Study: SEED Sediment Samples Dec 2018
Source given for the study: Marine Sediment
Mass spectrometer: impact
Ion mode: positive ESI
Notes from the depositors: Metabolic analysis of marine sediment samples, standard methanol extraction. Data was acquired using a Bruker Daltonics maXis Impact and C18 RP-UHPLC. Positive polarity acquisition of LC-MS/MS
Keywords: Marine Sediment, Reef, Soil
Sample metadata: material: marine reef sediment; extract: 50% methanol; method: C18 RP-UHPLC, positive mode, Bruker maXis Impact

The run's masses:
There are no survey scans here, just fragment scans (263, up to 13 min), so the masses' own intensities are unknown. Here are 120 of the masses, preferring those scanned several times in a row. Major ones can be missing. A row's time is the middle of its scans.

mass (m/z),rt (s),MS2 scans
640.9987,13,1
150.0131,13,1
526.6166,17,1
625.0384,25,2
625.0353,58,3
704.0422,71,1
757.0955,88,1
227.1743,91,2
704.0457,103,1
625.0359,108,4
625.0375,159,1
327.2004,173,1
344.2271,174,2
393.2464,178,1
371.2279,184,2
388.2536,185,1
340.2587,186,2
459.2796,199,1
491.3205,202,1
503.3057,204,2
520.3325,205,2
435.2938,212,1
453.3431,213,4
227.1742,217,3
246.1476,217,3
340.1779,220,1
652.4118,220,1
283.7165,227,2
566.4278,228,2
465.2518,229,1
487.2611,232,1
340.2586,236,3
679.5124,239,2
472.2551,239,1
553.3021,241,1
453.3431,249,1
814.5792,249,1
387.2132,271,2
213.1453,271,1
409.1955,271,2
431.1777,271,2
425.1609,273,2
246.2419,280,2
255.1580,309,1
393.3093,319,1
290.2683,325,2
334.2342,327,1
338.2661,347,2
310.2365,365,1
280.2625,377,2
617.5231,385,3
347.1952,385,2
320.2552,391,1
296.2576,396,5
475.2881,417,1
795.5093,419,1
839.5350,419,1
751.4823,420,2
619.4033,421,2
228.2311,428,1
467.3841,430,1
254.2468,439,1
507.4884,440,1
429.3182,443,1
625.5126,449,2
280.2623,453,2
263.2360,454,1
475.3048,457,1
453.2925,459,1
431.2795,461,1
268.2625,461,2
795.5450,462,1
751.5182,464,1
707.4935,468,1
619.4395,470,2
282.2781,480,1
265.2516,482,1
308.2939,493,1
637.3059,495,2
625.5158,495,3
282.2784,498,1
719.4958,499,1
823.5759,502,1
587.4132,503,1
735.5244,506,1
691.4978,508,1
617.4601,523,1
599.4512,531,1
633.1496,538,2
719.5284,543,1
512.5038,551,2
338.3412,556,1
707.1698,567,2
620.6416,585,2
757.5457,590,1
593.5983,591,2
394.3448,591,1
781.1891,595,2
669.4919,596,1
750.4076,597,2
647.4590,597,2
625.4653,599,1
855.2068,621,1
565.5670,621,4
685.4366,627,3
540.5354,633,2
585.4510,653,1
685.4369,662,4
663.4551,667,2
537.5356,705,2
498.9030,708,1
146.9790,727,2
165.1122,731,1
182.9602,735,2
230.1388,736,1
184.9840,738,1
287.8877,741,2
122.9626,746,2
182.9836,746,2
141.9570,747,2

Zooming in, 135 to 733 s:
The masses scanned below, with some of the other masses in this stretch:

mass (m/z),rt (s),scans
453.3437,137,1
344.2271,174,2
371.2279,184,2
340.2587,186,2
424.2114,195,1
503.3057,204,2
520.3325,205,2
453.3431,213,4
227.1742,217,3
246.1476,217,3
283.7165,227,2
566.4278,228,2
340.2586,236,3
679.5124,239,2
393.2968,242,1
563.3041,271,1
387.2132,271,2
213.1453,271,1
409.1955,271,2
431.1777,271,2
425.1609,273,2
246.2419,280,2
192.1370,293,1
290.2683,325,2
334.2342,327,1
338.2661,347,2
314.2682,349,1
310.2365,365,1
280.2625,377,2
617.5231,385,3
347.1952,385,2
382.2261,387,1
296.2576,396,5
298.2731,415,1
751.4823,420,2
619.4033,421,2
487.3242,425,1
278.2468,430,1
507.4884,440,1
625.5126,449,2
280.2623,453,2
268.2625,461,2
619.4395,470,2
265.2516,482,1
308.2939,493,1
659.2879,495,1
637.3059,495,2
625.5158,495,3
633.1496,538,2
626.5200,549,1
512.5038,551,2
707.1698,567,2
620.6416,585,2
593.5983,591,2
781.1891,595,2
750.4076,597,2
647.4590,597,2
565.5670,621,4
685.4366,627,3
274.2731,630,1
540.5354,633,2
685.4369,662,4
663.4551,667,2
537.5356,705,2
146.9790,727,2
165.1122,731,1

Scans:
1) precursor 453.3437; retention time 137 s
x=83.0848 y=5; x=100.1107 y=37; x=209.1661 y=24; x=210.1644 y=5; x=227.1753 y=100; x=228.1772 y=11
Best ion formula, uncertain: C24H45N4O4+. This spectrum alone may not be enough to confirm it.
Peaks: 227.1753 = C12H23N2O2+; 83.0848 = C6H11+

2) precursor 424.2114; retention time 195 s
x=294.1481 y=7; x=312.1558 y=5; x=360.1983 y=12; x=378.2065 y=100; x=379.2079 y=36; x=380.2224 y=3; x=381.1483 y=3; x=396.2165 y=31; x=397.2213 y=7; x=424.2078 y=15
Best ion formula, uncertain: C25H30NO5+.
Peaks: 424.2078 = C25H30NO5+ (precursor); 396.2165 = C24H30NO4+ (CO lost); 378.2065 = C24H28NO3+ (CH2O2 lost); 294.1481 = C19H20NO2+

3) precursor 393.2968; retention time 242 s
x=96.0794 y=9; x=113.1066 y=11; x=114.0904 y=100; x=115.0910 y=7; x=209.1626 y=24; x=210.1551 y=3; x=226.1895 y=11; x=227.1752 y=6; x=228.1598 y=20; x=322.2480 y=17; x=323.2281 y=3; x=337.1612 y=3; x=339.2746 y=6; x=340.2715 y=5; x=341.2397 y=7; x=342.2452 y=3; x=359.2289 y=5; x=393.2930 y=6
Small ions: 113.1066 C6H13N2+. Candidate ion formulas, none certain: C20H37N6O2+, score 0.11. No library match.

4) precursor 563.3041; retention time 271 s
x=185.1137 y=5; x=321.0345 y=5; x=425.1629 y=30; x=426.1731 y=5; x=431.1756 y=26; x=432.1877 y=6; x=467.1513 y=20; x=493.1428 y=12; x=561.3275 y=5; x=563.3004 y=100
Ion formula C25H48NaO12+; adduct and structure open. Another ion of the same compound would help confirm this.

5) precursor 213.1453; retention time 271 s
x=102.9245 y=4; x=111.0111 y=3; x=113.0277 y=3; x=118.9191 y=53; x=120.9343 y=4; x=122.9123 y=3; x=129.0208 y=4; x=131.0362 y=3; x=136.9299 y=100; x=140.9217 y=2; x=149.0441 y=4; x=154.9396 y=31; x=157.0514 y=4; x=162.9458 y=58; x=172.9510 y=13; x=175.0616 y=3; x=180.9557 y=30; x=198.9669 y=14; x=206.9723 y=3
Reads as inorganic or metal-containing ion.

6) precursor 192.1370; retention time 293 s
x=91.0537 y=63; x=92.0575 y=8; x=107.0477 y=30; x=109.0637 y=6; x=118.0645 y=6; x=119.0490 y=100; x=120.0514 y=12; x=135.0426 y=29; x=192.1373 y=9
Small ions: 118.0645 C8H8N+, 91.0537 C7H7+. No formula scored well. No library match.

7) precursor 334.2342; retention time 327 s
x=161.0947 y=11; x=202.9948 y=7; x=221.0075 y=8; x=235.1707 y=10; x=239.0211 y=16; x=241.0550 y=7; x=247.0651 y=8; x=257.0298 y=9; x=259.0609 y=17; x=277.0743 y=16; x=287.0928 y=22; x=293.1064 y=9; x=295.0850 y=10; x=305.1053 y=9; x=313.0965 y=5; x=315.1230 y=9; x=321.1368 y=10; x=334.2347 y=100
Best ion formula, uncertain: C18H33NNaO3+. Another ion of the same compound would help confirm this.

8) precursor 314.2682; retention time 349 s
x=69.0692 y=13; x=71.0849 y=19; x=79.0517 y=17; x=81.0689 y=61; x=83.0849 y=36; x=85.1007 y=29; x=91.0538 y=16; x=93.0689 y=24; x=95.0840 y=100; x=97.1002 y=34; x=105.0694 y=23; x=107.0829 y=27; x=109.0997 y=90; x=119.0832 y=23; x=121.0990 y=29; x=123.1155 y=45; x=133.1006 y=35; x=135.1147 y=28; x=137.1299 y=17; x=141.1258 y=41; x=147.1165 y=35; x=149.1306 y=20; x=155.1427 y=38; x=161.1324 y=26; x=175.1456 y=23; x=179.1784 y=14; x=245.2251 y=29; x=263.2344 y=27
Small ions: 155.1427 C10H19O+, 105.0694 C8H9+, 91.0538 C7H7+, 85.1007 C6H13+, 83.0849 C6H11+, 71.0849 C5H11+, 69.0692 C5H9+. No formula scored well. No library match.

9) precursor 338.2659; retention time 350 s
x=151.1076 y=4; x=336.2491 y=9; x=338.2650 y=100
Ion formula C18H37NNaO3+; adduct and structure open. Another ion of the same compound would help confirm this.

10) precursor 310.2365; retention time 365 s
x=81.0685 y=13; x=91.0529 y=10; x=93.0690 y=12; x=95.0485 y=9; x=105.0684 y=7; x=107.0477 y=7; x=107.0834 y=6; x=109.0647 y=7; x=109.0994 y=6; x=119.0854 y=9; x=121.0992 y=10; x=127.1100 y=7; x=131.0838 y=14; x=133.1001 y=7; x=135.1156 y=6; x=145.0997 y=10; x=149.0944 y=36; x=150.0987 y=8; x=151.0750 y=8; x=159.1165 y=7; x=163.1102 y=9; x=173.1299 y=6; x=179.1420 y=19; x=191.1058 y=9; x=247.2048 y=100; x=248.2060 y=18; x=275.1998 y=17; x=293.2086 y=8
Best ion formula, uncertain: C18H32NO3+. This scan alone may not settle the call.
Peaks: 275.1998 = C18H27O2+ (H2O + NH3 lost); 247.2048 = C17H27O+ (CH5NO2 lost); 179.1420 = C12H19O+; 159.1165 = C12H15+; 151.0750 = C9H11O2+; 133.1001 = C10H13+; 119.0854 = C9H11+; 109.0647 = C7H9O+; 95.0485 = C6H7O+; 93.0690 = C7H9+

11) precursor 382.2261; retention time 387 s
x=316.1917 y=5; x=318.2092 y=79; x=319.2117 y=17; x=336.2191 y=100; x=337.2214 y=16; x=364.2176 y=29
Neutral losses: CH2O2 to 336.2191, CH2O2 + H2O to 318.2092. Candidate ion formulas, none certain: C17H36NO6S+, score 0.80. Top candidate: [M+H]+ of C17H35NO6S. If C17H36NO6S+: fragments: 336.2191 C16H34NO4S+, 318.2092 C16H32NO3S+. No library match.

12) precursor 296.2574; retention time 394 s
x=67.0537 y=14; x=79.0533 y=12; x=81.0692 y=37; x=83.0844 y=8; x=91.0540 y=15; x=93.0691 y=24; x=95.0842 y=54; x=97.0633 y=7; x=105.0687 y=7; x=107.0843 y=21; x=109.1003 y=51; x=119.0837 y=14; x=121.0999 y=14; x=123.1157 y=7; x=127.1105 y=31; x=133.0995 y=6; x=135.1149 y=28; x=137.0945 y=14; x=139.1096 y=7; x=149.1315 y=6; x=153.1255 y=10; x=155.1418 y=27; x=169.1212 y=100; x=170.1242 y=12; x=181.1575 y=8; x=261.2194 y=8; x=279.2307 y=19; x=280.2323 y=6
Best ion formula, uncertain: C18H34NO2+. This scan alone may not settle the call.
Peaks: 279.2307 = C18H31O2+ (NH3 lost); 169.1212 = C10H17O2+; 149.1315 = C11H17+; 123.1157 = C9H15+; 109.1003 = C8H13+; 93.0691 = C7H9+; 91.0540 = C7H7+; 81.0692 = C6H9+; 79.0533 = C6H7+; 67.0537 = C5H7+

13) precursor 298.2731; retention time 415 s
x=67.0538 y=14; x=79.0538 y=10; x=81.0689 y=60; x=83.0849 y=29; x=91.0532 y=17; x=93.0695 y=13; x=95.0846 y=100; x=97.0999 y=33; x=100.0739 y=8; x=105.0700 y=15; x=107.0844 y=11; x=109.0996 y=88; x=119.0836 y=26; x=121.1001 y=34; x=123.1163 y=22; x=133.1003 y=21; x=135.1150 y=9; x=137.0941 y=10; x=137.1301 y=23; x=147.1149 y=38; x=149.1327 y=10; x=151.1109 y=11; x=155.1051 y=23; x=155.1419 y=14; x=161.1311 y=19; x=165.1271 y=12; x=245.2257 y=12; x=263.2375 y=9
Best ion formula, uncertain: C18H36NO2+. Another ion of the same compound would help confirm this.
Peaks: 263.2375 = C18H31O+ (H2O + NH3 lost); 245.2257 = C18H29+ (2 H2O + NH3 lost); 155.1419 = C10H19O+; 151.1109 = C10H15O+; 149.1327 = C11H17+; 133.1003 = C10H13+; 123.1163 = C9H15+; 121.1001 = C9H13+; 107.0844 = C8H11+; 105.0700 = C8H9+; 95.0846 = C7H11+; 93.0695 = C7H9+; 91.0532 = C7H7+; 83.0849 = C6H11+; 81.0689 = C6H9+; 79.0538 = C6H7+; 67.0538 = C5H7+

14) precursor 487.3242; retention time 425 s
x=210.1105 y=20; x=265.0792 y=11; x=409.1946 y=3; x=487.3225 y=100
Ion formula C24H48NaO8+; adduct and structure open. Another ion of the same compound would help confirm this.

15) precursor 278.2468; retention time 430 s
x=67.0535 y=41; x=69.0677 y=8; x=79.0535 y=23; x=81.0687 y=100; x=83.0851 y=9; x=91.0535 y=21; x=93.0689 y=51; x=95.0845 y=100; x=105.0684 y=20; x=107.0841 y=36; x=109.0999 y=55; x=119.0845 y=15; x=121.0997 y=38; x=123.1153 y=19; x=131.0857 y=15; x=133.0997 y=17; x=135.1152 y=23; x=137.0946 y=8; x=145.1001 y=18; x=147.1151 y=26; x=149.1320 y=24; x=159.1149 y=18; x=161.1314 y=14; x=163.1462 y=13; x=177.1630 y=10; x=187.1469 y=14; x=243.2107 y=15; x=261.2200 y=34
Best ion formula, uncertain: C18H32NO+. This scan alone may not settle the call.

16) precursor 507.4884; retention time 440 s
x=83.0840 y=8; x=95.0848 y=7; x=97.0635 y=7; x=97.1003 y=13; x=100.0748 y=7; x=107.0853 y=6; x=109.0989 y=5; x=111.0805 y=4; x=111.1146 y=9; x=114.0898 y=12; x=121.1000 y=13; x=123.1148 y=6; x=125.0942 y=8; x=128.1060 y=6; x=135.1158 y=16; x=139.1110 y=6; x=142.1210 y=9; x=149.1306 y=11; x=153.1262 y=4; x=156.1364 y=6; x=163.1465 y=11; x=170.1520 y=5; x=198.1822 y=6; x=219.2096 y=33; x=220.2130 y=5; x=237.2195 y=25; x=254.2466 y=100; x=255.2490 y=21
Tentatively the lipid FA 16:1 amide (C16H31NO, [2M+H]+). Another ion of the same compound would help confirm this.
Peaks: 254.2466 = C16H32NO+; 219.2096 = C16H27+; 139.1110 = C9H15O+; 135.1158 = C10H15+; 128.1060 = C7H14NO+; 121.1000 = C9H13+; 111.0805 = C7H11O+; 107.0853 = C8H11+; 100.0748 = C5H10NO+; 97.1003 = C7H13+; 95.0848 = C7H11+

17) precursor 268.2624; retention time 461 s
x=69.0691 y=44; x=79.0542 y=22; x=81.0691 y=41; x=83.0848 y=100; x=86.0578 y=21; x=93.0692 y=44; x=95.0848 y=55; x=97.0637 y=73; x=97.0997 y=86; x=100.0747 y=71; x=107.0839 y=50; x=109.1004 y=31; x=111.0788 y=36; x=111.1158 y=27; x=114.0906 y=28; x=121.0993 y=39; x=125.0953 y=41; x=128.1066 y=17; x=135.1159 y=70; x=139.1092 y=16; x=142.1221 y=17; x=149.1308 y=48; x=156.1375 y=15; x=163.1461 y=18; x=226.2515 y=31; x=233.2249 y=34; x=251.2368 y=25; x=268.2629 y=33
Ion C17H34NO+, likely [M+H]+ of C17H33NO; structure open.
Peaks: 268.2629 = C17H34NO+ (precursor); 251.2368 = C17H31O+ (NH3 lost); 156.1375 = C9H18NO+; 142.1221 = C8H16NO+; 135.1159 = C10H15+; 128.1066 = C7H14NO+; 125.0953 = C8H13O+; 114.0906 = C6H12NO+; 111.1158 = C8H15+; 109.1004 = C8H13+; 100.0747 = C5H10NO+; 95.0848 = C7H11+; 93.0692 = C7H9+; 83.0848 = C6H11+; 81.0691 = C6H9+; 79.0542 = C6H7+; 69.0691 = C5H9+

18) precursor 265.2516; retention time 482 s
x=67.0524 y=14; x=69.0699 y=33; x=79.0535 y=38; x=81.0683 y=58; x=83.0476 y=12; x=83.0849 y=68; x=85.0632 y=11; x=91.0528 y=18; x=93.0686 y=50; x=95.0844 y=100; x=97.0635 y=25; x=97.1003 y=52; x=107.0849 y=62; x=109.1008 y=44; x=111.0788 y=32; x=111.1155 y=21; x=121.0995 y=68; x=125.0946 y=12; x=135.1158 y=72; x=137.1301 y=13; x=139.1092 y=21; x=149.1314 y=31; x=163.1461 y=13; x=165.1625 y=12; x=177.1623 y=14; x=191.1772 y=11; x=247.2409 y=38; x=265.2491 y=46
Best ion formula, uncertain: C18H33O+. Another ion of the same compound would help confirm this.

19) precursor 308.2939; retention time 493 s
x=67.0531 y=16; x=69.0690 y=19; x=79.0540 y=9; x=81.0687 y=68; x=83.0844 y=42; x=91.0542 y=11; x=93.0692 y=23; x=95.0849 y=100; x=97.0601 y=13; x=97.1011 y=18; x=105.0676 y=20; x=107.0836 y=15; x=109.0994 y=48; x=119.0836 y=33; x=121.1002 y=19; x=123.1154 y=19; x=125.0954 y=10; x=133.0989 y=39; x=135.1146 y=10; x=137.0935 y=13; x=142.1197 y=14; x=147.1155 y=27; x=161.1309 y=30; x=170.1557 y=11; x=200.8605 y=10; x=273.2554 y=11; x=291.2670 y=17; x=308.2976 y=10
Neutral losses: NH3 to 291.2670, H2O + NH3 to 273.2554. Small ions: 97.1011 C7H13+, 95.0849 C7H11+, 93.0692 C7H9+, 91.0542 C7H7+, 79.0540 C6H7+. No formula scored well. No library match.

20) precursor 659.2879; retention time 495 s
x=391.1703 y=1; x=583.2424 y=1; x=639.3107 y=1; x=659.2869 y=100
Best ion formula, uncertain: C33H50NaO8P2+.

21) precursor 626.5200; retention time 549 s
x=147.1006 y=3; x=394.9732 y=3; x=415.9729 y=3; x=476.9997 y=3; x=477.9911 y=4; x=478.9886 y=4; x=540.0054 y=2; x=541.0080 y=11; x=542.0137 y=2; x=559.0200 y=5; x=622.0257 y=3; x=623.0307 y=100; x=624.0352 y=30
Best ion formula, uncertain: C33H72NO9+. Much of the strong signal is not assigned to this ion.

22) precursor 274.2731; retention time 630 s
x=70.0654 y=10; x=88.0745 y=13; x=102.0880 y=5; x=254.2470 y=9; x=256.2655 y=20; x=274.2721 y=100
Ion formula C16H36NO2+; adduct and structure open. This scan alone may not settle the call.

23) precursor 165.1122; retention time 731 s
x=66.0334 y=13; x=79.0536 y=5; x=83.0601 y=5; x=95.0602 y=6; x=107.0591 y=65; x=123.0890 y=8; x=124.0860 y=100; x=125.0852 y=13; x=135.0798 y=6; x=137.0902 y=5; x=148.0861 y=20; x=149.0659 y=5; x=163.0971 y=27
Neutral losses: NH3 to 148.0861. Small ions: 95.0602 C5H7N2+, 83.0601 C4H7N2+, 66.0334 C4H4N+. No formula scored well. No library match.

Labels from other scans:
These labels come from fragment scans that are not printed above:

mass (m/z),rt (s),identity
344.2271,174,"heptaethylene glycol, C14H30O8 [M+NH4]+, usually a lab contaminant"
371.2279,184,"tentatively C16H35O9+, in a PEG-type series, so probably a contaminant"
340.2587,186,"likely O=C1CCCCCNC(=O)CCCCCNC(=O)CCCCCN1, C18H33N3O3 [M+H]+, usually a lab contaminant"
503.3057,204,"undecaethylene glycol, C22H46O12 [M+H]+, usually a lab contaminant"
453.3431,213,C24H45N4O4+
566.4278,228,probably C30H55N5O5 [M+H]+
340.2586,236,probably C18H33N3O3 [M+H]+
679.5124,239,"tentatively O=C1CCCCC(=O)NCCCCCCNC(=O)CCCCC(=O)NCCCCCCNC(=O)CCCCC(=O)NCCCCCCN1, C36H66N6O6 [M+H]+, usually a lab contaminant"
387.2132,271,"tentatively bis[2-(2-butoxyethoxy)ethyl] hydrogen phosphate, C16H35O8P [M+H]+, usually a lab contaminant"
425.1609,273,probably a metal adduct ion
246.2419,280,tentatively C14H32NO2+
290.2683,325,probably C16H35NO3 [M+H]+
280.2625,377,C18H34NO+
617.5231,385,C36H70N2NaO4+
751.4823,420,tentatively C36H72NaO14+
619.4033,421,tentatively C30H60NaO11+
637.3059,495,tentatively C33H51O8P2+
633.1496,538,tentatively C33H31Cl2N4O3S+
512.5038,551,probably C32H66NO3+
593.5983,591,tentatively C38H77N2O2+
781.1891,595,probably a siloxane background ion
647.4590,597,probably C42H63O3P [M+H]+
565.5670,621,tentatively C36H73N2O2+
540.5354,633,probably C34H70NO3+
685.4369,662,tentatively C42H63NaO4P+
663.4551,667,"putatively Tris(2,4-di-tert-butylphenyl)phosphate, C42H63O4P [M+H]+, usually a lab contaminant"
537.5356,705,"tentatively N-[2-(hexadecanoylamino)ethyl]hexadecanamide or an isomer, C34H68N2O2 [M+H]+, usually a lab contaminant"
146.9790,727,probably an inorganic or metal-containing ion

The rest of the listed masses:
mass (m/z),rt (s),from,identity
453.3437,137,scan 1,tentatively C24H45N4O4+
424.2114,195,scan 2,tentatively C25H30NO5+
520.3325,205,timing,"probably [M+NH4]+ of the molecule that gives 503.3057 (undecaethylene glycol), usually a lab contaminant"
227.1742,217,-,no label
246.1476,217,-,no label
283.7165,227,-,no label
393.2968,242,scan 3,no label
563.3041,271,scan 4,probably C25H48NaO12+
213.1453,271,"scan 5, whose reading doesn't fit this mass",no label
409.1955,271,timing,"probably [M+Na]+ of the molecule that gives 387.2132 (C16H35O8P), usually a lab contaminant"
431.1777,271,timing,"probably [M+2Na-H]+ of the molecule that gives 387.2132 (C16H35O8P), usually a lab contaminant"
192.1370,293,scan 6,no label
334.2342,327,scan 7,tentatively C18H33NNaO3+
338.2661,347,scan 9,probably C18H37NNaO3+
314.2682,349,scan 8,no label
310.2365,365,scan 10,tentatively C18H32NO3+
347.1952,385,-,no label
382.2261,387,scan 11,no label
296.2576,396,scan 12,tentatively C18H34NO2+
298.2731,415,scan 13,tentatively C18H36NO2+
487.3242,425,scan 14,probably C24H48NaO8+
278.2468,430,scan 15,tentatively C18H32NO+
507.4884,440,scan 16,"tentatively FA 16:1 amide, C16H31NO [2M+H]+, usually a lab contaminant"
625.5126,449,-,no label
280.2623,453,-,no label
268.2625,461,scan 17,probably C17H33NO [M+H]+
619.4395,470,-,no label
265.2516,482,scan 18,tentatively C18H33O+
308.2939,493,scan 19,no label
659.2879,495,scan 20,tentatively C33H50NaO8P2+
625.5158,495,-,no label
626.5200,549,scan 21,tentatively C33H72NO9+ (the spectrum may be mixed)
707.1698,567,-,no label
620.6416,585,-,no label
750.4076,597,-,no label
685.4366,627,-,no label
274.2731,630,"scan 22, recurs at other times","probably C16H36NO2+ (perhaps background, or a peak's tail)"
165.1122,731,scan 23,no label

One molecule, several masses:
- At 204 s, 2 masses probably come from one molecule, undecaethylene glycol (C22H46O12), usually a lab contaminant: 503.3057 [M+H]+ and 520.3325 [M+NH4]+.
- At 271 s, 3 masses probably come from one molecule, tentatively bis[2-(2-butoxyethoxy)ethyl] hydrogen phosphate (C16H35O8P), usually a lab contaminant: 387.2132 [M+H]+, 409.1955 [M+Na]+ and 431.1777 [M+2Na-H]+.